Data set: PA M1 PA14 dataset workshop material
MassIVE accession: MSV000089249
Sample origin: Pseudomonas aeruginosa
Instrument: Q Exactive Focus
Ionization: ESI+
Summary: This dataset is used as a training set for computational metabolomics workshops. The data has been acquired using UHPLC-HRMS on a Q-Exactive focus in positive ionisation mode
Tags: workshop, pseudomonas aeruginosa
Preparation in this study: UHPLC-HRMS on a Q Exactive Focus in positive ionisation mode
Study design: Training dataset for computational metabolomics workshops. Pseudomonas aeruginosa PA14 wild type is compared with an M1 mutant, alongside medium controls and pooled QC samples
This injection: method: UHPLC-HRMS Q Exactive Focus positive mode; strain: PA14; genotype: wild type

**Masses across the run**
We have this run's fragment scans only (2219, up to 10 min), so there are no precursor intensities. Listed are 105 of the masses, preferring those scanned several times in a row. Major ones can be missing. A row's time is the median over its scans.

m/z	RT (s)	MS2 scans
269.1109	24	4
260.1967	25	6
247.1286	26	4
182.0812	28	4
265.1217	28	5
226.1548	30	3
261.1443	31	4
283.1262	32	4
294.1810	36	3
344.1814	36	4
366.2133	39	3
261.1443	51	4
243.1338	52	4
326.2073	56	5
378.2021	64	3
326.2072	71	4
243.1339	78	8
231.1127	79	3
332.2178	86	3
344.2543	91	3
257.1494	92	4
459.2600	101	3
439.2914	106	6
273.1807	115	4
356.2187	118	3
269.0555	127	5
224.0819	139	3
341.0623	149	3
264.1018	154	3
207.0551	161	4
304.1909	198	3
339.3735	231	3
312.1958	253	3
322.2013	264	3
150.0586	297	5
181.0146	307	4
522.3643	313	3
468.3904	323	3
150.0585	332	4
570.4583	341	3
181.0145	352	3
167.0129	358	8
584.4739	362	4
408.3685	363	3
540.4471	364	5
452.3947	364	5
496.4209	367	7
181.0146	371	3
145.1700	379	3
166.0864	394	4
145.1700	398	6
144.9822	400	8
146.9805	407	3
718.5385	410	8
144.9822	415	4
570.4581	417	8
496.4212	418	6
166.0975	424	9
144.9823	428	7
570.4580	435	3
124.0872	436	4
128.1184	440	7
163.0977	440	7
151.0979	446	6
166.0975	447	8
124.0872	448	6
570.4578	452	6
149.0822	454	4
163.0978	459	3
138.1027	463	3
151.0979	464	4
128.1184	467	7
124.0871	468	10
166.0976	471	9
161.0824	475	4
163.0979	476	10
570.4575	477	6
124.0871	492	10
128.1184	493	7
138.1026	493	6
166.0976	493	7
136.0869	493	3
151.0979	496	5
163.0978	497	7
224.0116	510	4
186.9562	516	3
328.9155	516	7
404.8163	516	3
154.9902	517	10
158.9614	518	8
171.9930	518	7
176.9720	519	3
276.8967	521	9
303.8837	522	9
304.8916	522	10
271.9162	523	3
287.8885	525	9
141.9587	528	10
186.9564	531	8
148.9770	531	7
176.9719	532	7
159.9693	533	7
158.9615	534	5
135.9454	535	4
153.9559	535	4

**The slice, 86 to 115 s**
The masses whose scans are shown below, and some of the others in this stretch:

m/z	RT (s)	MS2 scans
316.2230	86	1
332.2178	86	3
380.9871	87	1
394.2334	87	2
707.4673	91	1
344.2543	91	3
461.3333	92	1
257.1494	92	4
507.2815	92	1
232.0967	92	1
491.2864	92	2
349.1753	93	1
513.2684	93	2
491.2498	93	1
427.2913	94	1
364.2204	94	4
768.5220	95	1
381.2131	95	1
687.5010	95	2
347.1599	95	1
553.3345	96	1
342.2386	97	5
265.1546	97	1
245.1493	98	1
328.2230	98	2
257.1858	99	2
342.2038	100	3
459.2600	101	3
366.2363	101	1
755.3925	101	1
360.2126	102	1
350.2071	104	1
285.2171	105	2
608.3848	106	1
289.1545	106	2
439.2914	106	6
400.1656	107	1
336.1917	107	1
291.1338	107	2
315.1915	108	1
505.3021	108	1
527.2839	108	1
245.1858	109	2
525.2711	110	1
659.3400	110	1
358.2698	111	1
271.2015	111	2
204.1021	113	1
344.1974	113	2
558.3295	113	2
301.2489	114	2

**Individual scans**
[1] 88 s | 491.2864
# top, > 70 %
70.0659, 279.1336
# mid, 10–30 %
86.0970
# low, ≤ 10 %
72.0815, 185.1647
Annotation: C25H39N4O6+; most likely C25H38N4O6 as [M+H]+. No structure assigned.
Ranked candidates for C25H38N4O6 [M+H]+: CCC(C)C(N)C(=O)NC(C(=O)N1CCCC1C(=O)NC(Cc1ccc(O)cc1)C(=O)O)C(C)C (in silico): 8%; CCC(C)C(NC(=O)C(N)C(C)C)C(=O)N1CCCC1C(=O)NC(Cc1ccc(O)cc1)C(=O)O (in silico): 3%; other: 89%
Annotated peaks: 279.1336 C14H19N2O4+; 185.1647 C10H21N2O+; 86.0970 C5H12N+; 72.0815 C4H10N+; 70.0659 C4H8N+

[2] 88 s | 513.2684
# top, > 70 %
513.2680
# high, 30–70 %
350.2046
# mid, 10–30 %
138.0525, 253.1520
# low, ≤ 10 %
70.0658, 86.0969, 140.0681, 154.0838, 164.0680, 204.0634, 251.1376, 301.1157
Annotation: Appears at about the same time as scan 1, and the two masses fit one molecule, C25H38N4O6, as [M+H]+ there and [M+Na]+ here. That would make the ion C25H38N4NaO6+.
Ranked candidates for C25H38N4O6 [M+Na]+: CCC(C)C(NC(=O)C(N)C(C)C)C(=O)N1CCCC1C(=O)NC(Cc1ccc(O)cc1)C(=O)O (in silico): 13%; CC(C)CC(NC(=O)C(N)C(C)C)C(=O)N1CCCC1C(=O)NC(Cc1ccc(O)cc1)C(=O)O (in silico): 8%; other: 79%
Annotated peaks: 513.2680 C25H38N4NaO6+ (precursor); 350.2046 C16H29N3NaO4+; 301.1157 C14H18N2NaO4+; 253.1520 C11H22N2NaO3+; 204.0634 C9H11NNaO3+; 164.0680 C7H11NNaO2+; 154.0838 C6H13NNaO2+; 140.0681 C5H11NNaO2+; 138.0525 C5H9NNaO2+; 70.0658 C4H8N+

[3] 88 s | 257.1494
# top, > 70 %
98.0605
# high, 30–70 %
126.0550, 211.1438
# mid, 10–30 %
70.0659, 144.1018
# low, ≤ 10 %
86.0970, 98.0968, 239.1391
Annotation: C12H21N2O4+; most likely C12H20N2O4 as [M+H]+. No structure assigned. Likely class: Carboxylic acids and derivatives.
Ranked candidates for C12H20N2O4 [M+H]+: CCC(C)C(NC(=O)CN1CCCC1=O)C(=O)O: 16%; CCC(C)C(NC(=O)C1CCCN1C=O)C(=O)O (in silico): 12%; other: 72%
Annotated peaks: 211.1438 C11H19N2O2+; 144.1018 C7H14NO2+; 126.0550 C6H8NO2+; 98.0968 C6H12N+; 98.0605 C5H8NO+; 86.0970 C5H12N+; 70.0659 C4H8N+

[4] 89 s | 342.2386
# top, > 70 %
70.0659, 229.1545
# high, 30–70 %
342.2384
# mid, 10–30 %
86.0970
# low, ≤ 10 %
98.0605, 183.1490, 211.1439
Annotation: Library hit: diprotin A; C17H31N3O4; [M+H]+; CCC(C)C(N)C(=O)N1CCCC1C(=O)NC(C(=O)O)C(C)CC. No standard was run, so an isomer is possible. Compound class: Organic acids and derivatives > Carboxylic acids and derivatives.
Annotated peaks: 342.2384 C17H32N3O4+ (precursor); 229.1545 C11H21N2O3+; 211.1439 C11H19N2O2+; 183.1490 C10H19N2O+; 98.0605 C5H8NO+; 86.0970 C5H12N+; 70.0659 C4H8N+

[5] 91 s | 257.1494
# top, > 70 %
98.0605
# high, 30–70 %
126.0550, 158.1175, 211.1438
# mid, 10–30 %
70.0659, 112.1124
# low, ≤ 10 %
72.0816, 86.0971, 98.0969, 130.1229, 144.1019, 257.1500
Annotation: C12H21N2O4+; most likely C12H20N2O4 as [M+H]+. No structure assigned. Likely class: Carboxylic acids and derivatives.
Ranked candidates for C12H20N2O4 [M+H]+: CCC(C)C(NC(=O)C1CCCN1C=O)C(=O)O (in silico): 9%; CCC(C)C(NC(=O)CN1CCCC1=O)C(=O)O: 5%; CC(C)CC(NC(=O)C1CCCN1C=O)C(=O)O (in silico): 4%; CC(C)CC(NC(=O)CN1CCCC1=O)C(=O)O: 4%; other: 78%
Annotated peaks: 257.1500 C12H21N2O4+ (precursor); 211.1438 C11H19N2O2+; 158.1175 C8H16NO2+; 144.1019 C7H14NO2+; 126.0550 C6H8NO2+; 112.1124 C7H14N+; 98.0969 C6H12N+; 98.0605 C5H8NO+; 86.0971 C5H12N+; 72.0816 C4H10N+; 70.0659 C4H8N+

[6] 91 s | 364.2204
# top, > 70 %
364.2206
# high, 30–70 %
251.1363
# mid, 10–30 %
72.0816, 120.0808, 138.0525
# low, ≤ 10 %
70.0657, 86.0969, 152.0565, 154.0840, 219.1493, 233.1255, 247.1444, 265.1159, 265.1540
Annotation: Comes out with scan 4, and together they fit one molecule, C17H31N3O4, as [M+H]+ there and [M+Na]+ here. Tentatively diprotin A, CCC(C)C(N)C(=O)N1CCCC1C(=O)NC(C(=O)O)C(C)CC or a related isomer (C17H31N3O4, [M+Na]+).
Ranked candidates for C17H31N3O4 [M+Na]+: diprotin A, CCC(C)C(N)C(=O)N1CCCC1C(=O)NC(C(=O)O)C(C)CC: 21%; other: 79%
Annotated peaks: 364.2206 C17H31N3NaO4+ (precursor); 265.1540 C14H21N2O3+; 251.1363 C11H20N2NaO3+; 247.1444 C14H19N2O2+; 233.1255 C11H18N2NaO2+; 219.1493 C13H19N2O+; 154.0840 C6H13NNaO2+; 138.0525 C5H9NNaO2+; 120.0808 C8H10N+; 72.0816 C4H10N+; 70.0657 C4H8N+

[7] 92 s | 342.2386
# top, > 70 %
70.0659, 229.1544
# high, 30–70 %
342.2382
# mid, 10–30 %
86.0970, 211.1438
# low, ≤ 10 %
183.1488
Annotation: Putatively diprotin A (C17H31N3O4, [M+H]+): CCC(C)C(N)C(=O)N1CCCC1C(=O)NC(C(=O)O)C(C)CC A positional isomer or stereoisomer could give the same spectrum. Belongs to Carboxylic acids and derivatives.
Annotated peaks: 342.2382 C17H32N3O4+ (precursor); 229.1544 C11H21N2O3+; 211.1438 C11H19N2O2+; 183.1488 C10H19N2O+; 86.0970 C5H12N+; 70.0659 C4H8N+

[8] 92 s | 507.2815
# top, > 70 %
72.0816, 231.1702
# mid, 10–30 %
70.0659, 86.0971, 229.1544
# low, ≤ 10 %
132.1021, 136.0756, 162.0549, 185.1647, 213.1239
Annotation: Ion formula probably C25H39N4O7+. This spectrum alone may not be enough to confirm it.
Annotated peaks: 231.1702 C11H23N2O3+; 229.1544 C11H21N2O3+; 162.0549 C9H8NO2+; 132.1021 C6H14NO2+; 86.0971 C5H12N+; 72.0816 C4H10N+; 70.0659 C4H8N+

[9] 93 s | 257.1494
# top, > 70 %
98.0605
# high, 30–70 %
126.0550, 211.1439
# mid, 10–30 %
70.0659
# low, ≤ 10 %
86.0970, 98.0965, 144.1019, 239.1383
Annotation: C12H21N2O4+; most likely C12H20N2O4 as [M+H]+. No structure assigned. Likely class: Carboxylic acids and derivatives.
Ranked candidates for C12H20N2O4 [M+H]+: CCC(C)C(NC(=O)CN1CCCC1=O)C(=O)O: 16%; CCC(C)C(NC(=O)C1CCCN1C=O)C(=O)O (in silico): 12%; other: 72%
Annotated peaks: 211.1439 C11H19N2O2+; 126.0550 C6H8NO2+; 98.0605 C5H8NO+; 70.0659 C4H8N+

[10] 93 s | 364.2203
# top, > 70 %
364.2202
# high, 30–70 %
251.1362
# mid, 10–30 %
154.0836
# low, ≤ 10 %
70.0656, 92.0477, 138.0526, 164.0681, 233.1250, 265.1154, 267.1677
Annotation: Appears at about the same time as scan 4, and the two masses fit one molecule, C17H31N3O4, as [M+H]+ there and [M+Na]+ here. So this ion is probably C17H31N3NaO4+.
Ranked candidates for C17H31N3O4 [M+Na]+: diprotin A, CCC(C)C(N)C(=O)N1CCCC1C(=O)NC(C(=O)O)C(C)CC: 13%; other: 87%
Annotated peaks: 364.2202 C17H31N3NaO4+ (precursor); 251.1362 C11H20N2NaO3+; 164.0681 C7H11NNaO2+; 154.0836 C6H13NNaO2+; 138.0526 C5H9NNaO2+

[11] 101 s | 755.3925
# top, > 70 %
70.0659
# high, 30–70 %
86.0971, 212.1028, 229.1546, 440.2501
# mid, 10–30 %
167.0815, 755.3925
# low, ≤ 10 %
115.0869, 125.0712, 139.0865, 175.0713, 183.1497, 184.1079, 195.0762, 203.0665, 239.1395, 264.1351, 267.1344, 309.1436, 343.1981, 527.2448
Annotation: C33H55N8O12+; most likely C33H54N8O12 as [M+H]+. No structure assigned.
Annotated peaks: 755.3925 C33H55N8O12+ (precursor); 527.2448 C22H35N6O9+; 229.1546 C11H21N2O3+; 212.1028 C9H14N3O3+; 195.0762 C9H11N2O3+; 184.1079 C8H14N3O2+; 183.1497 C10H19N2O+; 167.0815 C8H11N2O2+; 125.0712 C6H9N2O+; 86.0971 C5H12N+; 70.0659 C4H8N+

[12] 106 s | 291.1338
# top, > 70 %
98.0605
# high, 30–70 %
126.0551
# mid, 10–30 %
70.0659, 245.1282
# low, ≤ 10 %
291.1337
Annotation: Ion formula C15H19N2O4+; adduct and structure open. Likely class: Carboxylic acids and derivatives.
Annotated peaks: 291.1337 C15H19N2O4+ (precursor); 245.1282 C14H17N2O2+; 126.0551 C6H8NO2+; 98.0605 C5H8NO+; 70.0659 C4H8N+

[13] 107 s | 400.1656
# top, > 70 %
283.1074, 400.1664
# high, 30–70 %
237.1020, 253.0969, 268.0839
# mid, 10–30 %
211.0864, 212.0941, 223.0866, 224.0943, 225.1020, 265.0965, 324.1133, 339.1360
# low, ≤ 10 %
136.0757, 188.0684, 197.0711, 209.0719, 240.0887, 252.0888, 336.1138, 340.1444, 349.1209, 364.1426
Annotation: C24H22N3O3+; most likely C24H21N3O3 as [M+H]+. No structure assigned.
Annotated peaks: 400.1664 C24H22N3O3+ (precursor); 340.1444 C22H18N3O+; 339.1360 C22H17N3O+•; 324.1133 C21H14N3O+; 283.1074 C16H15N2O3+; 268.0839 C15H12N2O3+•; 265.0965 C16H13N2O2+; 253.0969 C15H13N2O2+; 237.1020 C15H13N2O+; 225.1020 C14H13N2O+; 224.0943 C14H12N2O+•; 223.0866 C14H11N2O+; 212.0941 C13H12N2O+•; 211.0864 C13H11N2O+; 209.0719 C13H9N2O+; 136.0757 C8H10NO+

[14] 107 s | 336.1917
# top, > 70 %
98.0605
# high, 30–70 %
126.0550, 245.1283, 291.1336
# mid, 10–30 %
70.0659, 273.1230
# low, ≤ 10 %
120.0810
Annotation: Ion formula C17H26N3O4+; adduct and structure open.
Annotated peaks: 291.1336 C15H19N2O4+; 273.1230 C15H17N2O3+; 245.1283 C14H17N2O2+; 126.0550 C6H8NO2+; 120.0810 C8H10N+; 98.0605 C5H8NO+; 70.0659 C4H8N+

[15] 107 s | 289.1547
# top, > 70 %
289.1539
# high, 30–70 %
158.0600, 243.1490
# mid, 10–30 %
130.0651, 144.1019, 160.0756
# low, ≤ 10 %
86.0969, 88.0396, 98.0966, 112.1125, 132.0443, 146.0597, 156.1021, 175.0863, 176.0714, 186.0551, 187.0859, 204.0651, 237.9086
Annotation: C16H21N2O3+; most likely C16H20N2O3 as [M+H]+. No structure assigned. Likely class: Carboxylic acids and derivatives.
Annotated peaks: 289.1539 C16H21N2O3+ (precursor); 243.1490 C15H19N2O+; 204.0651 C11H10NO3+; 187.0859 C11H11N2O+; 186.0551 C11H8NO2+; 175.0863 C10H11N2O+; 160.0756 C10H10NO+; 158.0600 C10H8NO+; 156.1021 C8H14NO2+; 144.1019 C7H14NO2+; 132.0443 C8H6NO+; 130.0651 C9H8N+; 112.1125 C7H14N+; 86.0969 C5H12N+

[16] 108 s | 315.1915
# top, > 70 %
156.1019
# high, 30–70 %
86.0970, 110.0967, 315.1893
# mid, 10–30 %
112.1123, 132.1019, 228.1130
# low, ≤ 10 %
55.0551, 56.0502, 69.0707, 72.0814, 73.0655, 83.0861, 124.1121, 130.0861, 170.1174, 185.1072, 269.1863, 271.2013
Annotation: C15H27N2O5+; most likely C15H26N2O5 as [M+H]+. No structure assigned. Likely class: Carboxylic acids and derivatives.
Annotated peaks: 315.1893 C15H27N2O5+ (precursor); 269.1863 C14H25N2O3+; 170.1174 C9H16NO2+; 156.1019 C8H14NO2+; 132.1019 C6H14NO2+; 130.0861 C6H12NO2+; 112.1123 C7H14N+; 110.0967 C7H12N+; 86.0970 C5H12N+; 83.0861 C6H11+; 73.0655 C4H9O+; 69.0707 C5H9+; 55.0551 C4H7+

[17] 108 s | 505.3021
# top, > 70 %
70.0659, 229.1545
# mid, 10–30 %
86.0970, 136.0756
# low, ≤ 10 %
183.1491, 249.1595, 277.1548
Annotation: Tentatively CCC(C)C(NC(=O)C1CCCN1C(=O)C(NC(=O)C(N)Cc1ccc(O)cc1)C(C)CC)C(=O)O or a related isomer (C26H40N4O6, [M+H]+).
Annotated peaks: 249.1595 C14H21N2O2+; 229.1545 C11H21N2O3+; 136.0756 C8H10NO+; 86.0970 C5H12N+; 70.0659 C4H8N+

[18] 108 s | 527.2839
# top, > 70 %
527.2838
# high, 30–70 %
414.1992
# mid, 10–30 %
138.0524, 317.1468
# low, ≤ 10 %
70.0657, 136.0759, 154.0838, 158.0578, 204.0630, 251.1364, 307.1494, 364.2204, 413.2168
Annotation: Elutes with scan 17, and the two masses fit one molecule, C26H40N4O6, as [M+H]+ there and [M+Na]+ here. So this ion is probably C26H40N4NaO6+.
Ranked candidates for C26H40N4O6 [M+Na]+: CCC(C)C(NC(=O)C1CCCN1C(=O)C(NC(=O)C(N)Cc1ccc(O)cc1)C(C)CC)C(=O)O: 12%; CCC(C)C(NC(=O)C1CCCN1C(=O)C(CC(C)C)NC(=O)C(N)Cc1ccc(O)cc1)C(=O)O (in silico): 3%; other: 85%
Annotated peaks: 527.2838 C26H40N4NaO6+ (precursor); 414.1992 C20H29N3NaO5+; 317.1468 C15H22N2NaO4+; 251.1364 C11H20N2NaO3+; 204.0630 C9H11NNaO3+; 158.0578 C8H9NNaO+; 138.0524 C5H9NNaO2+; 136.0759 C8H10NO+; 70.0657 C4H8N+

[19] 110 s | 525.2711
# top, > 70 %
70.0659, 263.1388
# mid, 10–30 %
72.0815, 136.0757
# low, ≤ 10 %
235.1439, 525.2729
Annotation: Ion formula C28H37N4O6+; adduct and structure open. Likely class: Carboxylic acids and derivatives.
Annotated peaks: 525.2729 C28H37N4O6+ (precursor); 263.1388 C14H19N2O3+; 235.1439 C13H19N2O2+; 136.0757 C8H10NO+; 72.0815 C4H10N+; 70.0659 C4H8N+

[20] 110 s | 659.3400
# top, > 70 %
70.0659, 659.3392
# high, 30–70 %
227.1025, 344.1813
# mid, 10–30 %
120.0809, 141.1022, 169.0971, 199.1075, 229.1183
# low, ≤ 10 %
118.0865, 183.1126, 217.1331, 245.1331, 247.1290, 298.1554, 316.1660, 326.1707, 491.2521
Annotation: C32H47N6O9+; most likely C32H46N6O9 as [M+H]+. No structure assigned. Likely class: Carboxylic acids and derivatives.
Ranked candidates for C32H46N6O9 [M+H]+: CC(N)C(=O)N1CCCC1C(=O)NC(Cc1ccccc1)C(=O)N1CCCC1C(=O)NC(CCC(=O)O)C(=O)NC(C(=O)O)C(C)C (in silico): 24%; other: 76%
Annotated peaks: 659.3392 C32H47N6O9+ (precursor); 344.1813 C15H26N3O6+; 245.1331 C19H17+; 229.1183 C10H17N2O4+; 227.1025 C10H15N2O4+; 217.1331 C13H17N2O+; 199.1075 C9H15N2O3+; 183.1126 C9H15N2O2+; 169.0971 C8H13N2O2+; 141.1022 C7H13N2O+; 120.0809 C8H10N+; 70.0659 C4H8N+

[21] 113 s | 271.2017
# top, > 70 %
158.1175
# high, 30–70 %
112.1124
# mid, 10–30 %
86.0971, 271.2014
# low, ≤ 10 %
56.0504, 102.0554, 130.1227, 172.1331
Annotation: C14H27N2O3+; most likely C14H26N2O3 as [M+H]+. No structure assigned. Likely class: Carboxylic acids and derivatives.
Ranked candidates for C14H26N2O3 [M+H]+: CC(C)CC(NC(C)C(=O)NC1CCCC1)C(=O)O: 45%; CC(C)CC(NC(C)C(=O)N1CCCCC1)C(=O)O: 19%; other: 36%
Annotated peaks: 271.2014 C14H27N2O3+ (precursor); 172.1331 C9H18NO2+; 158.1175 C8H16NO2+; 130.1227 C7H16NO+; 112.1124 C7H14N+; 102.0554 C4H8NO2+; 86.0971 C5H12N+; 56.0504 C3H6N+

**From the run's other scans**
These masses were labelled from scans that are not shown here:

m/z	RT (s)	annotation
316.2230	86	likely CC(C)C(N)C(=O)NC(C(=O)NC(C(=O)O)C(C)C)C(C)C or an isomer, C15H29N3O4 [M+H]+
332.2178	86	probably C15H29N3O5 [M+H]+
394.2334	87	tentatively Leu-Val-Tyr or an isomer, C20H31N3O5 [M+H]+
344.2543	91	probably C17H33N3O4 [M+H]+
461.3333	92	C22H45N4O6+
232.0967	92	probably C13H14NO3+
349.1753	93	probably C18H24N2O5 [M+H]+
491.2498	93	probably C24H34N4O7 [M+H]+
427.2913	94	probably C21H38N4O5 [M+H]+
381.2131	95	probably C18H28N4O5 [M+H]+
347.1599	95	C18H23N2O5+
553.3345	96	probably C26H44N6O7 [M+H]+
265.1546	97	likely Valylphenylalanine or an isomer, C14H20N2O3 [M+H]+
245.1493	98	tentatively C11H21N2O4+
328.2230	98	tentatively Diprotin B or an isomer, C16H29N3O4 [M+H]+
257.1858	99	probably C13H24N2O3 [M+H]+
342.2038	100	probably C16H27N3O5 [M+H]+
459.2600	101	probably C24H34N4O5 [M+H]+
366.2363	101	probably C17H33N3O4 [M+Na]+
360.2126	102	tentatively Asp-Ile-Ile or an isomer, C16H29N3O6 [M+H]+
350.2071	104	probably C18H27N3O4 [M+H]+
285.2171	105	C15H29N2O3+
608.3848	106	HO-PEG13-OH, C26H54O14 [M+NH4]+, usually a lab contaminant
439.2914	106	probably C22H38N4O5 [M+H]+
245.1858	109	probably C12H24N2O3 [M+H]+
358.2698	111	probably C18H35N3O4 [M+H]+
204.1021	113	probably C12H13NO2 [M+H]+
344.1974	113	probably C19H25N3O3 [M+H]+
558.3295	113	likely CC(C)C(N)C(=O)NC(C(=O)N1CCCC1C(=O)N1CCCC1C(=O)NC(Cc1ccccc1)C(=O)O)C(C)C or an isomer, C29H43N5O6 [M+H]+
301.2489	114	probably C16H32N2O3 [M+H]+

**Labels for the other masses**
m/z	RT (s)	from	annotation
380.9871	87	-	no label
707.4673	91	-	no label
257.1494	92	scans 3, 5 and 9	probably C12H20N2O4 [M+H]+
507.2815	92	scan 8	tentatively C25H39N4O7+
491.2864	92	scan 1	probably C25H38N4O6 [M+H]+
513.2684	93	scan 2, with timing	probably [M+Na]+ of the molecule that gives 491.2864 (C25H38N4O6)
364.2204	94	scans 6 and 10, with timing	probably [M+Na]+ of the molecule that gives 342.2386 (putatively diprotin A or an isomer)
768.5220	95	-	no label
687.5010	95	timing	probably [2M+H]+ of the molecule that gives 344.2543 (C17H33N3O4)
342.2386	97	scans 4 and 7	putatively diprotin A or an isomer, C17H31N3O4 [M+H]+
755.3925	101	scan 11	probably C33H54N8O12 [M+H]+
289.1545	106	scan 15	probably C16H20N2O3 [M+H]+
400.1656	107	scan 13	probably C24H21N3O3 [M+H]+
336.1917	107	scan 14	C17H26N3O4+
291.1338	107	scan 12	C15H19N2O4+
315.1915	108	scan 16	probably C15H26N2O5 [M+H]+
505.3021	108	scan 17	tentatively CCC(C)C(NC(=O)C1CCCN1C(=O)C(NC(=O)C(N)Cc1ccc(O)cc1)C(C)CC)C(=O)O or an isomer, C26H40N4O6 [M+H]+
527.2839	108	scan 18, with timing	probably [M+Na]+ of the molecule that gives 505.3021 (C26H40N4O6)
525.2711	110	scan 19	C28H37N4O6+
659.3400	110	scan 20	probably C32H46N6O9 [M+H]+
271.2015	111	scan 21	probably C14H26N2O3 [M+H]+

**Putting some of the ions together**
- At 91 s, 2 masses probably come from one molecule, C17H33N3O4: 344.2543 [M+H]+ and 687.5010 [2M+H]+.
- At 92 s, 2 masses probably come from one molecule, C25H38N4O6: 491.2864 [M+H]+ and 513.2684 [M+Na]+.
- At 97 s, 2 masses probably come from one molecule, putatively diprotin A or an isomer (C17H31N3O4): 342.2386 [M+H]+ and 364.2204 [M+Na]+.
- At 108 s, 2 masses probably come from one molecule, tentatively CCC(C)C(NC(=O)C1CCCN1C(=O)C(NC(=O)C(N)Cc1ccc(O)cc1)C(C)CC)C(=O)O or an isomer (C26H40N4O6): 505.3021 [M+H]+ and 527.2839 [M+Na]+.